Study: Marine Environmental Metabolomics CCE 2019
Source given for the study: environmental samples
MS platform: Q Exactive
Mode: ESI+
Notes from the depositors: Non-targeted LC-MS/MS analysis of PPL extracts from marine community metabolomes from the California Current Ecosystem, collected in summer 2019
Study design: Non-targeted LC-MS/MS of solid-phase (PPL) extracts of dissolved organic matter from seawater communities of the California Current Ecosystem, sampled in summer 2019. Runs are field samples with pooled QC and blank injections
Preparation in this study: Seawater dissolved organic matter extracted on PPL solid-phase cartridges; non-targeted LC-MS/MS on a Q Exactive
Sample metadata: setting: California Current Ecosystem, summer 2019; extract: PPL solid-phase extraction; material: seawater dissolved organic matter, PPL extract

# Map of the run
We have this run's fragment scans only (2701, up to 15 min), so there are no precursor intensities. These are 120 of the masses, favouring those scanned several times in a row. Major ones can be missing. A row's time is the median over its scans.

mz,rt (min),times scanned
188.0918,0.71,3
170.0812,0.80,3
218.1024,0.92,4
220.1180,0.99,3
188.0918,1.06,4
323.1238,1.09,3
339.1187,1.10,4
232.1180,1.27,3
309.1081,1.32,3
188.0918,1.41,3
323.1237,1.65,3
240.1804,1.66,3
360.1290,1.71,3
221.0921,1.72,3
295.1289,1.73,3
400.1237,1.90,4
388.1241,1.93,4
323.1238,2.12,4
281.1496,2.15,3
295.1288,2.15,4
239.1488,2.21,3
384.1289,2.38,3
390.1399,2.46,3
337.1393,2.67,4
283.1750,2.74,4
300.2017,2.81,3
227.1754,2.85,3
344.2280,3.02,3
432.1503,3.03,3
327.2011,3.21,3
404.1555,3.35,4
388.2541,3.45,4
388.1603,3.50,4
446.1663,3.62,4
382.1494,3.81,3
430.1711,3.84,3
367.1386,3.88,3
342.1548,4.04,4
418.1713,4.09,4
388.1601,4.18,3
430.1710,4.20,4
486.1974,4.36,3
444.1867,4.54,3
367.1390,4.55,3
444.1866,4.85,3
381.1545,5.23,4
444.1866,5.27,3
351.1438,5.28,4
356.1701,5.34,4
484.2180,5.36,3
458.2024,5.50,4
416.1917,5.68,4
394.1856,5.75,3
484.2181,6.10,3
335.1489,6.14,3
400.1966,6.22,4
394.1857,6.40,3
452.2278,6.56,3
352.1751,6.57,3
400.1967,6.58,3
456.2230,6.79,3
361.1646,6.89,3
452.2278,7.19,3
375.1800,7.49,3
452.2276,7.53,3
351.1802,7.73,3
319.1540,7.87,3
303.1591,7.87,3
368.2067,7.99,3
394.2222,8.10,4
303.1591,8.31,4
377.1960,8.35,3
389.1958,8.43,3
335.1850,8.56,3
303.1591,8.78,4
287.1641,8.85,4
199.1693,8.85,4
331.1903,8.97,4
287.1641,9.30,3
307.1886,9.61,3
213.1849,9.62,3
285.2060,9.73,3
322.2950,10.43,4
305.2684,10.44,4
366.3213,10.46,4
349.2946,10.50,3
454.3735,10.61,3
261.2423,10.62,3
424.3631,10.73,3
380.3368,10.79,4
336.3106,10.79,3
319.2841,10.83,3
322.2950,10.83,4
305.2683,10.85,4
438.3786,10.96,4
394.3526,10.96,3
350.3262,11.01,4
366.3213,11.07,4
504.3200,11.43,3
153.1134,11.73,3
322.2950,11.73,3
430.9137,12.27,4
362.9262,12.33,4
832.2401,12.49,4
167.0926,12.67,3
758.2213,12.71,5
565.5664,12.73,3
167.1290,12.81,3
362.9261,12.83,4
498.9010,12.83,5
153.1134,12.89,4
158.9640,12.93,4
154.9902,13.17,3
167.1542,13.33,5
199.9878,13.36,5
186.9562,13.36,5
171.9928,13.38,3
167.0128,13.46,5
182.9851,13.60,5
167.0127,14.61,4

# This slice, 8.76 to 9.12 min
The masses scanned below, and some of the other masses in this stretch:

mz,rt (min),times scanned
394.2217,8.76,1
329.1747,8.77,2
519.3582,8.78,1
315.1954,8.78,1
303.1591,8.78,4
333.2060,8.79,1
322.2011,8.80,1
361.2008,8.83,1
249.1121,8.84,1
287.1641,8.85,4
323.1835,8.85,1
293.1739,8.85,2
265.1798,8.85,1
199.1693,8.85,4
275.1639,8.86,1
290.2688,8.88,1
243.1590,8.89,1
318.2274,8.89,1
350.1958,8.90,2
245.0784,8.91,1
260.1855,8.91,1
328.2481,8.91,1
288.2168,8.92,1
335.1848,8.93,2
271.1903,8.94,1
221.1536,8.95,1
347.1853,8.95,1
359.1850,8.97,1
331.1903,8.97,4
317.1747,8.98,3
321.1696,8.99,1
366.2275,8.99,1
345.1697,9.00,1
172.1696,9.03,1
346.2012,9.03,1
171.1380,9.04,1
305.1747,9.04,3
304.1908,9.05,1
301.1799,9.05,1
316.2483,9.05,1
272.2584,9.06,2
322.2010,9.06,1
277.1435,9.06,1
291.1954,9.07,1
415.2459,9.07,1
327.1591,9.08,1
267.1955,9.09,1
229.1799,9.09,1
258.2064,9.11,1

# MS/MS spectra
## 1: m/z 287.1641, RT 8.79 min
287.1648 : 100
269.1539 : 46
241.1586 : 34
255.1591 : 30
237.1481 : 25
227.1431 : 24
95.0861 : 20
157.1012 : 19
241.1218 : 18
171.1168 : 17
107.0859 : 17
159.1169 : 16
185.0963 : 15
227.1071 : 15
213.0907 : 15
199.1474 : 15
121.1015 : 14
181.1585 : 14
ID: The ion is C18H23O3+. (p = 0.99).
Chance of each structure for C18H24O4 [M+H-H2O]+: CC(C=CC1(O)C(C)=C(C2CC2)C(=O)CC1(C)C)=CC(=O)O (10%); not listed (90%)
Assigned peaks: 95.0861 C7H11+ (loss of C11H12O3); 107.0859 C8H11+ (loss of C10H12O3); 121.1015 C9H13+ (loss of C9H10O3); 157.1012 C12H13+ (loss of C6H10O3); 159.1169 C12H15+ (loss of C6H8O3); 171.1168 C13H15+ (loss of C5H8O3); 185.0963 C13H13O+ (loss of C5H10O2); 213.0907 C14H13O2+ (loss of C4H10O); 227.1071 C15H15O2+ (loss of C3H8O); 227.1431 C16H19O+ (loss of C2H4O2); 237.1481 C14H21O3+ (loss of C4H2); 241.1586 C17H21O+ (loss of CH2O2); 269.1539 C18H21O2+ (loss of H2O); 287.1648 C18H23O3+ (precursor)

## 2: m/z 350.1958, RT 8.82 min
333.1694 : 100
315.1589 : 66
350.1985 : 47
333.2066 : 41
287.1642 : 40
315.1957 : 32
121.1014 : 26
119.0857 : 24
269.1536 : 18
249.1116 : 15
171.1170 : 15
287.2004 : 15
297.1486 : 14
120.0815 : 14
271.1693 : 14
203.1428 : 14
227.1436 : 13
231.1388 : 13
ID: Ion C19H28NO5+, likely [M+NH4]+ of C19H24O5; structure open. (p = 0.99).
Assigned peaks: 119.0857 C9H11+; 121.1014 C9H13+; 171.1170 C13H15+ (loss of C6H13NO5); 203.1428 C14H19O+ (loss of C5H9NO4); 227.1436 C16H19O+ (loss of C3H9NO4); 231.1388 C15H19O2+ (loss of C4H9NO3); 269.1536 C18H21O2+; 271.1693 C18H23O2+ (loss of CH5NO3); 287.1642 C18H23O3+ (loss of CH5NO2); 297.1486 C19H21O3+ (loss of 2 H2O + NH3); 315.1589 C19H23O4+ (loss of H2O + NH3); 333.1694 C19H25O5+ (loss of NH3); 350.1985 C19H28NO5+ (precursor)

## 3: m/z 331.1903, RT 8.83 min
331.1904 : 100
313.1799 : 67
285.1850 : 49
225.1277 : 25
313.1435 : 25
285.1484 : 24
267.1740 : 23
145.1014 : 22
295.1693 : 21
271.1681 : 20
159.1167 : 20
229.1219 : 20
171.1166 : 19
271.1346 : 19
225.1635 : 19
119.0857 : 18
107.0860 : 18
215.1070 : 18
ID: The ion is C20H27O4+. (p = 1.00).
Assigned peaks: 107.0860 C8H11+; 119.0857 C9H11+; 145.1014 C11H13+ (loss of C9H14O4); 159.1167 C12H15+ (loss of C8H12O4); 171.1166 C13H15+ (loss of C7H12O4); 215.1070 C14H15O2+ (loss of C6H12O2); 225.1277 C16H17O+ (loss of C4H10O3); 225.1635 C17H21+ (loss of C3H6O4); 229.1219 C15H17O2+ (loss of C5H10O2); 267.1740 C19H23O+ (loss of CH2O2 + H2O); 285.1484 C18H21O3+ (loss of C2H6O); 285.1850 C19H25O2+ (loss of CH2O2); 295.1693 C20H23O2+ (loss of 2 H2O); 313.1799 C20H25O3+ (loss of H2O); 331.1904 C20H27O4+ (precursor)

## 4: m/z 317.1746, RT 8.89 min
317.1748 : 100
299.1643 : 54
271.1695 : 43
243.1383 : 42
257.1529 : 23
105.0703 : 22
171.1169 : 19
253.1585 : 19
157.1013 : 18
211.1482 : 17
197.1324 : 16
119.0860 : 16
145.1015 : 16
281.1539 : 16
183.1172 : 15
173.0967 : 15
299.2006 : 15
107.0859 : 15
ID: The ion is C19H25O4+. (p = 1.00).
Assigned peaks: 105.0703 C8H9+; 107.0859 C8H11+; 119.0860 C9H11+ (loss of C10H14O4); 145.1015 C11H13+ (loss of C8H12O4); 157.1013 C12H13+ (loss of C7H12O4); 171.1169 C13H15+ (loss of C6H10O4); 173.0967 C12H13O+ (loss of C7H12O3); 183.1172 C14H15+ (loss of C5H10O4); 197.1324 C15H17+ (loss of C4H8O4); 211.1482 C16H19+ (loss of C3H6O4); 243.1383 C16H19O2+ (loss of C3H6O2); 253.1585 C18H21O+ (loss of CH2O2 + H2O); 271.1695 C18H23O2+ (loss of CH2O2); 281.1539 C19H21O2+ (loss of 2 H2O); 299.1643 C19H23O3+ (loss of H2O); 317.1748 C19H25O4+ (precursor)

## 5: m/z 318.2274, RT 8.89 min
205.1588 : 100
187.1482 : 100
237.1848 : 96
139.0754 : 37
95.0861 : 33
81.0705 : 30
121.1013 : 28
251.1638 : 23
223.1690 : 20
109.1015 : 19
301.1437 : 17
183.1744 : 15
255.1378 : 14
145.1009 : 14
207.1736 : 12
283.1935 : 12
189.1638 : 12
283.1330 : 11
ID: Ion C16H32NO5+, likely [M+NH4]+ of C16H28O5; structure open. (p = 0.96).
Assigned peaks: 81.0705 C6H9+; 95.0861 C7H11+; 109.1015 C8H13+; 121.1013 C9H13+; 139.0754 C8H11O2+; 145.1009 C11H13+; 183.1744 C12H23O+ (loss of C4H9NO4); 187.1482 C14H19+; 189.1638 C14H21+; 205.1588 C14H21O+; 223.1690 C14H23O2+; 237.1848 C15H25O2+; 251.1638 C15H23O3+

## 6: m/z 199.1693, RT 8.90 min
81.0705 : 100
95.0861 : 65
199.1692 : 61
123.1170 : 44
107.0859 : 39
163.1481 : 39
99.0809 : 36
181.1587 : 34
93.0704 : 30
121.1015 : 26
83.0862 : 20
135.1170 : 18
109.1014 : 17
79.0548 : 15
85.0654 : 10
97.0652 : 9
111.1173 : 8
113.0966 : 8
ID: The ion is C12H23O2+. (p = 1.00).
Assigned peaks: 79.0548 C6H7+; 81.0705 C6H9+ (loss of C6H14O2); 83.0862 C6H11+ (loss of C6H12O2); 85.0654 C5H9O+ (loss of C7H14O); 93.0704 C7H9+; 95.0861 C7H11+ (loss of C5H12O2); 97.0652 C6H9O+ (loss of C6H14O); 99.0809 C6H11O+ (loss of C6H12O); 107.0859 C8H11+; 109.1014 C8H13+ (loss of C4H10O2); 111.1173 C8H15+ (loss of C4H8O2); 113.0966 C7H13O+ (loss of C5H10O); 121.1015 C9H13+; 123.1170 C9H15+ (loss of C3H8O2); 135.1170 C10H15+; 163.1481 C12H19+ (loss of 2 H2O); 181.1587 C12H21O+ (loss of H2O); 199.1692 C12H23O2+ (precursor)

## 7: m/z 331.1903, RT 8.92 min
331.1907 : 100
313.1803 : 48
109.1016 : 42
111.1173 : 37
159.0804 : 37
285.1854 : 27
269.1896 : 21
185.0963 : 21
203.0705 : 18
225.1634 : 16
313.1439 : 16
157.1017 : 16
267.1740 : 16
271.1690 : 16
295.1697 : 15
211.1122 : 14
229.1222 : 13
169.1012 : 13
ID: The ion is C20H27O4+. (p = 1.00).
Assigned peaks: 109.1016 C8H13+; 111.1173 C8H15+; 157.1017 C12H13+ (loss of C8H14O4); 159.0804 C11H11O+ (loss of C9H16O3); 169.1012 C13H13+ (loss of C7H14O4); 185.0963 C13H13O+ (loss of C7H14O3); 203.0705 C12H11O3+ (loss of C8H16O); 211.1122 C15H15O+ (loss of C5H12O3); 225.1634 C17H21+ (loss of C3H6O4); 229.1222 C15H17O2+ (loss of C5H10O2); 267.1740 C19H23O+ (loss of CH2O2 + H2O); 271.1690 C18H23O2+ (loss of C2H4O2); 285.1854 C19H25O2+ (loss of CH2O2); 295.1697 C20H23O2+ (loss of 2 H2O); 313.1803 C20H25O3+ (loss of H2O); 331.1907 C20H27O4+ (precursor)

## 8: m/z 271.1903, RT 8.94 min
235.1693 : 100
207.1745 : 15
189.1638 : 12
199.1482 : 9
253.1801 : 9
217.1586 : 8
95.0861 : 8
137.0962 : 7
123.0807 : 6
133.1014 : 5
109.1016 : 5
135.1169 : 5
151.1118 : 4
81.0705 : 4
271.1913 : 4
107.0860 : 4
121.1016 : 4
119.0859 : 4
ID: The ion is C15H27O4+. (p = 1.00).
Assigned peaks: 81.0705 C6H9+ (loss of C9H18O4); 95.0861 C7H11+ (loss of C8H16O4); 109.1016 C8H13+ (loss of C7H14O4); 123.0807 C8H11O+ (loss of C7H16O3); 133.1014 C10H13+; 135.1169 C10H15+ (loss of C5H12O4); 137.0962 C9H13O+ (loss of C6H14O3); 151.1118 C10H15O+ (loss of C5H12O3); 189.1638 C14H21+; 199.1482 C15H19+; 207.1745 C14H23O+ (loss of CH2O2 + H2O); 217.1586 C15H21O+ (loss of 3 H2O); 235.1693 C15H23O2+ (loss of 2 H2O); 253.1801 C15H25O3+ (loss of H2O); 271.1913 C15H27O4+ (precursor)

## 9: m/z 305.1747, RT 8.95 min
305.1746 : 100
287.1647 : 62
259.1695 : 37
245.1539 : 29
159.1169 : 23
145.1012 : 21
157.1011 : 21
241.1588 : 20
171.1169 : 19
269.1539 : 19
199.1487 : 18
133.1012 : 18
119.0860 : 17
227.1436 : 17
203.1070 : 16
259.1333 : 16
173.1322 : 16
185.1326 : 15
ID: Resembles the [M+H]+ spectrum of parthenolide (C=C1C(=O)OC2C1CCC(C)=CCCC1(C)OC21, m/z 249.1485); the precursor differs by +C3H4O. So [M+H]+ of C18H24O4. The link is tentative.
Assigned peaks: 119.0860 C9H11+ (loss of C9H14O4); 133.1012 C10H13+ (loss of C8H12O4); 145.1012 C11H13+ (loss of C7H12O4); 157.1011 C12H13+ (loss of C6H12O4); 159.1169 C12H15+ (loss of C6H10O4); 171.1169 C13H15+ (loss of C5H10O4); 185.1326 C14H17+ (loss of C4H8O4); 203.1070 C13H15O2+ (loss of C5H10O2); 227.1436 C16H19O+ (loss of C2H6O3); 241.1588 C17H21O+ (loss of CH2O2 + H2O); 245.1539 C16H21O2+ (loss of C2H4O2); 259.1333 C16H19O3+ (loss of C2H6O); 259.1695 C17H23O2+ (loss of CH2O2); 269.1539 C18H21O2+ (loss of 2 H2O); 287.1647 C18H23O3+ (loss of H2O); 305.1746 C18H25O4+ (precursor)

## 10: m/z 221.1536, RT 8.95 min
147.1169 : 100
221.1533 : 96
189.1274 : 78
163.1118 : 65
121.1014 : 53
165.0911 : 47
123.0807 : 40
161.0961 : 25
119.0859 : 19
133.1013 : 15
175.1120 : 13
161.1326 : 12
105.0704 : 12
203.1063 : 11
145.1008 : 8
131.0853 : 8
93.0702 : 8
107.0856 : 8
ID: The ion is C14H21O2+. (p = 1.00).
Assigned peaks: 93.0702 C7H9+ (loss of C7H12O2); 105.0704 C8H9+ (loss of C6H12O2); 107.0856 C8H11+ (loss of C6H10O2); 119.0859 C9H11+ (loss of C5H10O2); 121.1014 C9H13+ (loss of C5H8O2); 123.0807 C8H11O+ (loss of C6H10O); 131.0853 C10H11+ (loss of C4H10O2); 133.1013 C10H13+ (loss of C4H8O2); 145.1008 C11H13+ (loss of C3H8O2); 147.1169 C11H15+ (loss of C3H6O2); 161.0961 C11H13O+ (loss of C3H8O); 161.1326 C12H17+ (loss of C2H4O2); 163.1118 C11H15O+ (loss of C3H6O); 165.0911 C10H13O2+ (loss of C4H8); 175.1120 C12H15O+ (loss of C2H6O); 189.1274 C13H17O+ (loss of CH4O); 221.1533 C14H21O2+ (precursor)

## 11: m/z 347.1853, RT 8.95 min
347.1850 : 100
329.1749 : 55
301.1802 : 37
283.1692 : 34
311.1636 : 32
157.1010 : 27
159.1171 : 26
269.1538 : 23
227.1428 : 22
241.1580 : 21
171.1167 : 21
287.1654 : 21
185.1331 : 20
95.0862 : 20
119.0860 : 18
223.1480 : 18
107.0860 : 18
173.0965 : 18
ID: The ion is C20H27O5+. (p = 1.00).
Assigned peaks: 95.0862 C7H11+; 107.0860 C8H11+; 119.0860 C9H11+; 157.1010 C12H13+ (loss of C8H14O5); 159.1171 C12H15+ (loss of C8H12O5); 171.1167 C13H15+ (loss of C7H12O5); 173.0965 C12H13O+ (loss of C8H14O4); 185.1331 C14H17+ (loss of C6H10O5); 223.1480 C17H19+ (loss of C3H8O5); 227.1428 C16H19O+ (loss of C4H8O4); 269.1538 C18H21O2+ (loss of C2H6O3); 283.1692 C19H23O2+ (loss of CH2O2 + H2O); 287.1654 C18H23O3+ (loss of C2H4O2); 301.1802 C19H25O3+ (loss of CH2O2); 329.1749 C20H25O4+ (loss of H2O); 347.1850 C20H27O5+ (precursor)

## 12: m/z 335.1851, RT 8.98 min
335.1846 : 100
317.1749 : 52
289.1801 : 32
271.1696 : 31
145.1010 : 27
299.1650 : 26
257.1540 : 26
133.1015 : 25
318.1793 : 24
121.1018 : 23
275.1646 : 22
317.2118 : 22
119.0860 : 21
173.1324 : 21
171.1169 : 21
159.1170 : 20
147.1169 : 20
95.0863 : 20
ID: The ion is C19H27O5+. (p = 0.99).
Assigned peaks: 95.0863 C7H11+; 119.0860 C9H11+; 121.1018 C9H13+; 133.1015 C10H13+; 145.1010 C11H13+ (loss of C8H14O5); 147.1169 C11H15+ (loss of C8H12O5); 159.1170 C12H15+ (loss of C7H12O5); 171.1169 C13H15+ (loss of C6H12O5); 173.1324 C13H17+ (loss of C6H10O5); 257.1540 C17H21O2+ (loss of C2H6O3); 271.1696 C18H23O2+ (loss of CH2O2 + H2O); 275.1646 C17H23O3+ (loss of C2H4O2); 289.1801 C18H25O3+ (loss of CH2O2); 299.1650 C19H23O3+ (loss of 2 H2O); 317.1749 C19H25O4+ (loss of H2O); 335.1846 C19H27O5+ (precursor)

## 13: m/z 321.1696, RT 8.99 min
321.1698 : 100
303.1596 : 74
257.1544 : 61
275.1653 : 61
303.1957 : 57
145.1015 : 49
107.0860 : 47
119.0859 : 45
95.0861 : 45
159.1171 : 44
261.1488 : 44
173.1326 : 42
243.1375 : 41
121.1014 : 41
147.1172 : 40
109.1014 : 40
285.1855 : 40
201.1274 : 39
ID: Ion C18H25O5+, likely [M+H]+ of C18H24O5; structure open. (p = 0.88).
Assigned peaks: 95.0861 C7H11+; 107.0860 C8H11+; 109.1014 C8H13+; 119.0859 C9H11+; 121.1014 C9H13+; 145.1015 C11H13+ (loss of C7H12O5); 147.1172 C11H15+ (loss of C7H10O5); 159.1171 C12H15+ (loss of C6H10O5); 173.1326 C13H17+ (loss of C5H8O5); 201.1274 C14H17O+ (loss of C4H8O4); 257.1544 C17H21O2+ (loss of CH2O2 + H2O); 261.1488 C16H21O3+ (loss of C2H4O2); 275.1653 C17H23O3+ (loss of CH2O2); 303.1596 C18H23O4+ (loss of H2O); 321.1698 C18H25O5+ (precursor)

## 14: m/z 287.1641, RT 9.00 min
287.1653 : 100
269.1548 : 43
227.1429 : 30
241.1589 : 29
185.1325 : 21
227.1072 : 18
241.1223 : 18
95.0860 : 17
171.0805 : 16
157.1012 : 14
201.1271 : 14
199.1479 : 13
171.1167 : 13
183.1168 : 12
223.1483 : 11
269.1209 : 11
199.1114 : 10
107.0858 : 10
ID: The ion is C18H23O3+. (p = 1.00).
Assigned peaks: 95.0860 C7H11+ (loss of C11H12O3); 107.0858 C8H11+ (loss of C10H12O3); 157.1012 C12H13+ (loss of C6H10O3); 171.0805 C12H11O+ (loss of C6H12O2); 171.1167 C13H15+ (loss of C5H8O3); 183.1168 C14H15+ (loss of C4H8O3); 185.1325 C14H17+ (loss of C4H6O3); 199.1114 C14H15O+ (loss of C4H8O2); 199.1479 C15H19+ (loss of C3H4O3); 201.1271 C14H17O+ (loss of C4H6O2); 223.1483 C17H19+ (loss of CH2O2 + H2O); 227.1072 C15H15O2+ (loss of C3H8O); 227.1429 C16H19O+ (loss of C2H4O2); 241.1223 C16H17O2+ (loss of C2H6O); 241.1589 C17H21O+ (loss of CH2O2); 269.1548 C18H21O2+ (loss of H2O); 287.1653 C18H23O3+ (precursor)

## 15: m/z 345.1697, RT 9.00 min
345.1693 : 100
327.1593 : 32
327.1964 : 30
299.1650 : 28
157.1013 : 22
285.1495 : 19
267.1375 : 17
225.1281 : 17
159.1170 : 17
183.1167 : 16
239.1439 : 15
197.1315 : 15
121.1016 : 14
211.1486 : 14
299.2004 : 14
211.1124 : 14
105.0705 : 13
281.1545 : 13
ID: The ion is C20H25O5+. (p = 1.00).
Assigned peaks: 105.0705 C8H9+; 121.1016 C9H13+; 157.1013 C12H13+ (loss of C8H12O5); 159.1170 C12H15+ (loss of C8H10O5); 183.1167 C14H15+ (loss of C6H10O5); 211.1124 C15H15O+ (loss of C5H10O4); 211.1486 C16H19+ (loss of C4H6O5); 225.1281 C16H17O+ (loss of C4H8O4); 239.1439 C17H19O+ (loss of C3H6O4); 281.1545 C19H21O2+ (loss of CH2O2 + H2O); 285.1495 C18H21O3+ (loss of C2H4O2); 299.1650 C19H23O3+ (loss of CH2O2); 327.1593 C20H23O4+ (loss of H2O); 345.1693 C20H25O5+ (precursor)

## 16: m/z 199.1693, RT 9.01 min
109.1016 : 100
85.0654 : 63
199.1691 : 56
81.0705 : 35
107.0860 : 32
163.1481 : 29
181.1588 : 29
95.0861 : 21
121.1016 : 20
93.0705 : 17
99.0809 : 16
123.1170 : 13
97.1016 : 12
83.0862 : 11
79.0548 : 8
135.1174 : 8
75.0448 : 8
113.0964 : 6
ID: The ion is C12H23O2+. (p = 1.00).
Assigned peaks: 75.0448 C3H7O2+ (loss of C9H16); 79.0548 C6H7+; 81.0705 C6H9+ (loss of C6H14O2); 83.0862 C6H11+ (loss of C6H12O2); 85.0654 C5H9O+ (loss of C7H14O); 93.0705 C7H9+; 95.0861 C7H11+ (loss of C5H12O2); 97.1016 C7H13+ (loss of C5H10O2); 99.0809 C6H11O+ (loss of C6H12O); 107.0860 C8H11+; 109.1016 C8H13+ (loss of C4H10O2); 113.0964 C7H13O+ (loss of C5H10O); 121.1016 C9H13+; 123.1170 C9H15+ (loss of C3H8O2); 135.1174 C10H15+; 163.1481 C12H19+ (loss of 2 H2O); 181.1588 C12H21O+ (loss of H2O); 199.1691 C12H23O2+ (precursor)

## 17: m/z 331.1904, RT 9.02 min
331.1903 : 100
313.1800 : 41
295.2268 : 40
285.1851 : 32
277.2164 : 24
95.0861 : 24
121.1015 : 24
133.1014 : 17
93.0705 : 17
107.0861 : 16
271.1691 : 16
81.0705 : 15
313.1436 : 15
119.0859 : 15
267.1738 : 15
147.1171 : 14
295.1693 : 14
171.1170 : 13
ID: The ion is C20H27O4+. (p = 1.00).
Assigned peaks: 81.0705 C6H9+; 93.0705 C7H9+; 95.0861 C7H11+; 107.0861 C8H11+; 119.0859 C9H11+; 121.1015 C9H13+; 133.1014 C10H13+ (loss of C10H14O4); 147.1171 C11H15+ (loss of C9H12O4); 171.1170 C13H15+ (loss of C7H12O4); 271.1691 C18H23O2+ (loss of C2H4O2); 285.1851 C19H25O2+ (loss of CH2O2); 295.1693 C20H23O2+ (loss of 2 H2O); 313.1800 C20H25O3+ (loss of H2O); 331.1903 C20H27O4+ (precursor)

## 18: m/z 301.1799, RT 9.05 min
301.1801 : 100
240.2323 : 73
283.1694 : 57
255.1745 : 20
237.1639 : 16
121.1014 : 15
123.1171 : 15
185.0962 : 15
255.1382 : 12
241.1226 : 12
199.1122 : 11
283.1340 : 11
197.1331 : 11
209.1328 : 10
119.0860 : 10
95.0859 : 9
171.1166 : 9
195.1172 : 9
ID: The ion is C19H25O3+. (p = 1.00).
Assigned peaks: 95.0859 C7H11+; 119.0860 C9H11+ (loss of C10H14O3); 121.1014 C9H13+ (loss of C10H12O3); 123.1171 C9H15+ (loss of C10H10O3); 171.1166 C13H15+ (loss of C6H10O3); 185.0962 C13H13O+ (loss of C6H12O2); 195.1172 C15H15+ (loss of C4H10O3); 197.1331 C15H17+ (loss of C4H8O3); 199.1122 C14H15O+ (loss of C5H10O2); 209.1328 C16H17+ (loss of C3H8O3); 237.1639 C18H21+ (loss of CH2O2 + H2O); 241.1226 C16H17O2+ (loss of C3H8O); 255.1382 C17H19O2+ (loss of C2H6O); 255.1745 C18H23O+ (loss of CH2O2); 283.1694 C19H23O2+ (loss of H2O); 301.1801 C19H25O3+ (precursor)

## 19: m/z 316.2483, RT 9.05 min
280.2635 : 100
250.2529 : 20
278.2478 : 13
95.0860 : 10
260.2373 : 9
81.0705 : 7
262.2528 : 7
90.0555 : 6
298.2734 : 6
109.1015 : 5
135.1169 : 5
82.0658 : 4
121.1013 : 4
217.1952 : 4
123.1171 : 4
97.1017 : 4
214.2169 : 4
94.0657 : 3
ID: Tentative composition C17H34NO4+. A better scan would help confirm this. Some main peaks are unassigned, so the spectrum may be mixed.

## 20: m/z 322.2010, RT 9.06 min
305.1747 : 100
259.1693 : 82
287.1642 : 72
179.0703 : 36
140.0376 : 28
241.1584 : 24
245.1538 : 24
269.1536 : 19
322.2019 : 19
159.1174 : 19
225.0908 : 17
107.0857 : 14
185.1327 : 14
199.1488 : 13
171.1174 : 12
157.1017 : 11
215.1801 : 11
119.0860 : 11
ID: Ion C18H28NO4+, likely [M+NH4]+ of C18H24O4; structure open. (p = 0.95).
Chance of each structure for C18H24O4 [M+NH4]+: C=C1CCC(C2CC(=O)OC2=O)C(=O)CCC2C1CC2(C)C (11%); CC(C)=C1C(=O)OC2CCC3C(=C(C)C)C(=O)OC3CCC12 (4%); not listed (85%)
Assigned peaks: 107.0857 C8H11+; 119.0860 C9H11+; 157.1017 C12H13+ (loss of C6H15NO4); 159.1174 C12H15+ (loss of C6H13NO4); 171.1174 C13H15+ (loss of C5H13NO4); 179.0703 C10H11O3+ (loss of C8H17NO); 185.1327 C14H17+ (loss of C4H11NO4); 199.1488 C15H19+ (loss of C3H9NO4); 215.1801 C16H23+ (loss of C2H5NO4); 241.1584 C17H21O+; 245.1538 C16H21O2+ (loss of C2H7NO2); 259.1693 C17H23O2+ (loss of CH5NO2); 269.1536 C18H21O2+ (loss of 2 H2O + NH3); 287.1642 C18H23O3+ (loss of H2O + NH3); 305.1747 C18H25O4+ (loss of NH3); 322.2019 C18H28NO4+ (precursor)

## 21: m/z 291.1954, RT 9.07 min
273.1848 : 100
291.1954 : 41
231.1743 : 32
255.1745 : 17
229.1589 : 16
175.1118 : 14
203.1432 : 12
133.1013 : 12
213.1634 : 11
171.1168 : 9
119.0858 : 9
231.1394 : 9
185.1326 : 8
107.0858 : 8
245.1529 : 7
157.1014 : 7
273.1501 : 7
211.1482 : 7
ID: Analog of androstanedione (CC12CCC3C(CCC4CC(=O)CCC43C)C1CCC2=O); mass difference +1.9793, +O -CH2. Formula C18H26O3, [M+H]+. The formula is firmer than the structure.
Assigned peaks: 107.0858 C8H11+ (loss of C10H16O3); 119.0858 C9H11+ (loss of C9H16O3); 133.1013 C10H13+ (loss of C8H14O3); 157.1014 C12H13+ (loss of C6H14O3); 171.1168 C13H15+ (loss of C5H12O3); 175.1118 C12H15O+ (loss of C6H12O2); 185.1326 C14H17+ (loss of C4H10O3); 203.1432 C14H19O+ (loss of C4H8O2); 211.1482 C16H19+; 213.1634 C16H21+ (loss of C2H6O3); 229.1589 C16H21O+ (loss of C2H6O2); 231.1394 C15H19O2+ (loss of C3H8O); 231.1743 C16H23O+ (loss of C2H4O2); 255.1745 C18H23O+ (loss of 2 H2O); 273.1848 C18H25O2+ (loss of H2O); 291.1954 C18H27O3+ (precursor)

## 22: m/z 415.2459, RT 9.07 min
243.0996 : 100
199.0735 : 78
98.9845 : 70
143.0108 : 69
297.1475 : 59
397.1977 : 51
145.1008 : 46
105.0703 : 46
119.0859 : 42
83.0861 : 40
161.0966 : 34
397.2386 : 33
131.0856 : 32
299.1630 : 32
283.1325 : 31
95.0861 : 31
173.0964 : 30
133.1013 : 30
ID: [M+H]+ of C18H39O8P; probably bis(2-butoxyethyl) 2-(3-hydroxybutoxy)ethyl phosphate, CCCCOCCOP(=O)(OCCOCCCC)OCCOCCC(C)O or a near isomer. (p = 0.74).
Assigned peaks: 83.0861 C6H11+; 95.0861 C7H11+; 98.9845 H4O4P+; 105.0703 C8H9+; 119.0859 C9H11+; 131.0856 C10H11+; 133.1013 C10H13+; 143.0108 C2H8O5P+; 145.1008 C11H13+; 161.0966 C11H13O+; 173.0964 C12H13O+; 199.0735 C6H16O5P+; 243.0996 C8H20O6P+ (loss of C10H20O2); 297.1475 C12H26O6P+ (loss of C6H14O2); 299.1630 C12H28O6P+ (loss of C6H12O2)

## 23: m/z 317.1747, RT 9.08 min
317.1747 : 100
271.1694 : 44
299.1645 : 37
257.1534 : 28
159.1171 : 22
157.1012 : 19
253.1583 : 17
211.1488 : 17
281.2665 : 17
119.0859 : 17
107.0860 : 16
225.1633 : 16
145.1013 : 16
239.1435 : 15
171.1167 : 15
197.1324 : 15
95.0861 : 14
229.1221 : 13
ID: Ion C19H25O4+, likely [M+H]+ of C19H24O4; structure open. (p = 0.74).
Assigned peaks: 95.0861 C7H11+; 107.0860 C8H11+; 119.0859 C9H11+ (loss of C10H14O4); 145.1013 C11H13+ (loss of C8H12O4); 157.1012 C12H13+ (loss of C7H12O4); 159.1171 C12H15+ (loss of C7H10O4); 171.1167 C13H15+ (loss of C6H10O4); 197.1324 C15H17+ (loss of C4H8O4); 211.1488 C16H19+ (loss of C3H6O4); 225.1633 C17H21+ (loss of C2H4O4); 229.1221 C15H17O2+ (loss of C4H8O2); 239.1435 C17H19O+ (loss of C2H6O3); 253.1583 C18H21O+ (loss of CH2O2 + H2O); 257.1534 C17H21O2+ (loss of C2H4O2); 271.1694 C18H23O2+ (loss of CH2O2); 299.1645 C19H23O3+ (loss of H2O); 317.1747 C19H25O4+ (precursor)

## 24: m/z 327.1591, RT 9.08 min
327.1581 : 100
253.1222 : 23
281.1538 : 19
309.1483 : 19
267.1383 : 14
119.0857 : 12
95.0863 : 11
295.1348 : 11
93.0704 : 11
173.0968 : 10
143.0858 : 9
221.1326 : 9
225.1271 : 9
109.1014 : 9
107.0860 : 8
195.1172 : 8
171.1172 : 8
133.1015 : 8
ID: The ion is C20H23O4+. (p = 0.99).
Assigned peaks: 93.0704 C7H9+; 95.0863 C7H11+; 107.0860 C8H11+; 109.1014 C8H13+; 119.0857 C9H11+; 133.1015 C10H13+ (loss of C10H10O4); 143.0858 C11H11+ (loss of C9H12O4); 171.1172 C13H15+ (loss of C7H8O4); 173.0968 C12H13O+ (loss of C8H10O3); 195.1172 C15H15+ (loss of C5H8O4); 221.1326 C17H17+ (loss of C3H6O4); 225.1271 C16H17O+ (loss of C4H6O3); 253.1222 C17H17O2+ (loss of C3H6O2); 267.1383 C18H19O2+ (loss of C2H4O2); 281.1538 C19H21O2+ (loss of CH2O2); 309.1483 C20H21O3+ (loss of H2O); 327.1581 C20H23O4+ (precursor)

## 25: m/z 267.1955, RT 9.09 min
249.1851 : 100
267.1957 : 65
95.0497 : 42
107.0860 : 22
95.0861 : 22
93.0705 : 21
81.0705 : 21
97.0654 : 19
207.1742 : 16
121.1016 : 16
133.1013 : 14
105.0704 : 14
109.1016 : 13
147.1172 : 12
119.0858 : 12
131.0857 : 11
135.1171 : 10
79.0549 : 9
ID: The ion is C16H27O3+. (p = 1.00).
Assigned peaks: 79.0549 C6H7+ (loss of C10H20O3); 81.0705 C6H9+ (loss of C10H18O3); 93.0705 C7H9+ (loss of C9H18O3); 95.0497 C6H7O+ (loss of C10H20O2); 95.0861 C7H11+ (loss of C9H16O3); 97.0654 C6H9O+ (loss of C10H18O2); 105.0704 C8H9+ (loss of C8H18O3); 107.0860 C8H11+ (loss of C8H16O3); 109.1016 C8H13+ (loss of C8H14O3); 119.0858 C9H11+ (loss of C7H16O3); 121.1016 C9H13+ (loss of C7H14O3); 131.0857 C10H11+; 133.1013 C10H13+ (loss of C6H14O3); 135.1171 C10H15+ (loss of C6H12O3); 147.1172 C11H15+ (loss of C5H12O3); 207.1742 C14H23O+ (loss of C2H4O2); 249.1851 C16H25O2+ (loss of H2O); 267.1957 C16H27O3+ (precursor)

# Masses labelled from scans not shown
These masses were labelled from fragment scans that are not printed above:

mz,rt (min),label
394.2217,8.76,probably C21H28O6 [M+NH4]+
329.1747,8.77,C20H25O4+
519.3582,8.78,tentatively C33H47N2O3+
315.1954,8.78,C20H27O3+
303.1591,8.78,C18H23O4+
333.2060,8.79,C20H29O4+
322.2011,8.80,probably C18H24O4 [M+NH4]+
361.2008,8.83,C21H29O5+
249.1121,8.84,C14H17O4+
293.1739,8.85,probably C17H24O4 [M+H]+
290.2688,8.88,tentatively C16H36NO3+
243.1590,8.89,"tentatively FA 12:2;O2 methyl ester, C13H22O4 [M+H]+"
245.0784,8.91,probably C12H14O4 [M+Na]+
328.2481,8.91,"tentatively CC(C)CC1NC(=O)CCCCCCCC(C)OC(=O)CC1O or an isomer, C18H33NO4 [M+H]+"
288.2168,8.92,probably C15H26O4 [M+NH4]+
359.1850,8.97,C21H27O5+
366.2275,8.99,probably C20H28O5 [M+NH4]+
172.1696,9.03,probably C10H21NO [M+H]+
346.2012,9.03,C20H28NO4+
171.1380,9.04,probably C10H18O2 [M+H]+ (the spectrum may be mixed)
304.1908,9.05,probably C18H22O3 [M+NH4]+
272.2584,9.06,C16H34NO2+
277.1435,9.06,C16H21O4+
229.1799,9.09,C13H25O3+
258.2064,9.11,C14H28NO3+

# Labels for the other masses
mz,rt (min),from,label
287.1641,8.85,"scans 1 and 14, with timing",probably [M+H-H2O]+ of the molecule that gives 322.2011 (C18H24O4)
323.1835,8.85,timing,probably [M+Na]+ of the molecule that gives 318.2274 (C16H28O5)
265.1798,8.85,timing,probably [M+H-2H2O]+ of the molecule that gives 318.2274 (C16H28O5)
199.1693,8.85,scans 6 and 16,C12H23O2+
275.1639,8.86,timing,probably [M+H-H2O]+ of the molecule that gives 293.1739 (C17H24O4)
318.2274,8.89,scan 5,probably C16H28O5 [M+NH4]+
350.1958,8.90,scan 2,probably C19H24O5 [M+NH4]+
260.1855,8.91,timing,probably [M+NH4]+ of the molecule that gives 243.1590 (tentatively FA 12:2;O2 methyl ester)
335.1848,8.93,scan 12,C19H27O5+
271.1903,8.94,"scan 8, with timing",probably [M+H]+ of the molecule that gives 288.2168 (C15H26O4)
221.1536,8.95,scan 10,C14H21O2+
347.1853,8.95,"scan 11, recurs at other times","C20H27O5+ (perhaps background, or a peak's tail)"
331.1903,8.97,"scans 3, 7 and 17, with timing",probably [M+H-H2O]+ of the molecule that gives 366.2275 (C20H28O5)
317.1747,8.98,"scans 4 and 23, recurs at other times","probably C19H24O4 [M+H]+ (perhaps background, or a peak's tail)"
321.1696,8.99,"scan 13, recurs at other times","probably C18H24O5 [M+H]+ (perhaps background, or a peak's tail)"
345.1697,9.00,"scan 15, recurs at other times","C20H25O5+ (perhaps background, or a peak's tail)"
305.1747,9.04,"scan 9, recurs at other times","probably C18H24O4 [M+H]+ (perhaps background, or a peak's tail)"
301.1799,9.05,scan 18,C19H25O3+
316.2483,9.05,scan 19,tentatively C17H34NO4+ (the spectrum may be mixed)
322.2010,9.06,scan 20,probably C18H24O4 [M+NH4]+
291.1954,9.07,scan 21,probably C18H26O3 [M+H]+
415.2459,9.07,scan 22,"likely bis(2-butoxyethyl) 2-(3-hydroxybutoxy)ethyl phosphate or an isomer, C18H39O8P [M+H]+, usually a lab contaminant"
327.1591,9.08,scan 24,C20H23O4+
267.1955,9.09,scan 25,C16H27O3+

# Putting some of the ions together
- At 8.80 min, 2 masses probably come from one molecule, C18H24O4: 322.2011 [M+NH4]+ and 287.1641 [M+H-H2O]+.
- At 8.85 min, 2 masses probably come from one molecule, C17H24O4: 293.1739 [M+H]+ and 275.1639 [M+H-H2O]+.
- At 8.89 min, 2 masses probably come from one molecule, tentatively FA 12:2;O2 methyl ester (C13H22O4): 243.1590 [M+H]+ and 260.1855 [M+NH4]+.
- At 8.89 min, 3 masses probably come from one molecule, C16H28O5: 318.2274 [M+NH4]+, 323.1835 [M+Na]+ and 265.1798 [M+H-2H2O]+.
- At 8.92 min, 2 masses probably come from one molecule, C15H26O4: 288.2168 [M+NH4]+ and 271.1903 [M+H]+.
- At 8.99 min, 2 masses probably come from one molecule, C20H28O5: 366.2275 [M+NH4]+ and 331.1903 [M+H-H2O]+.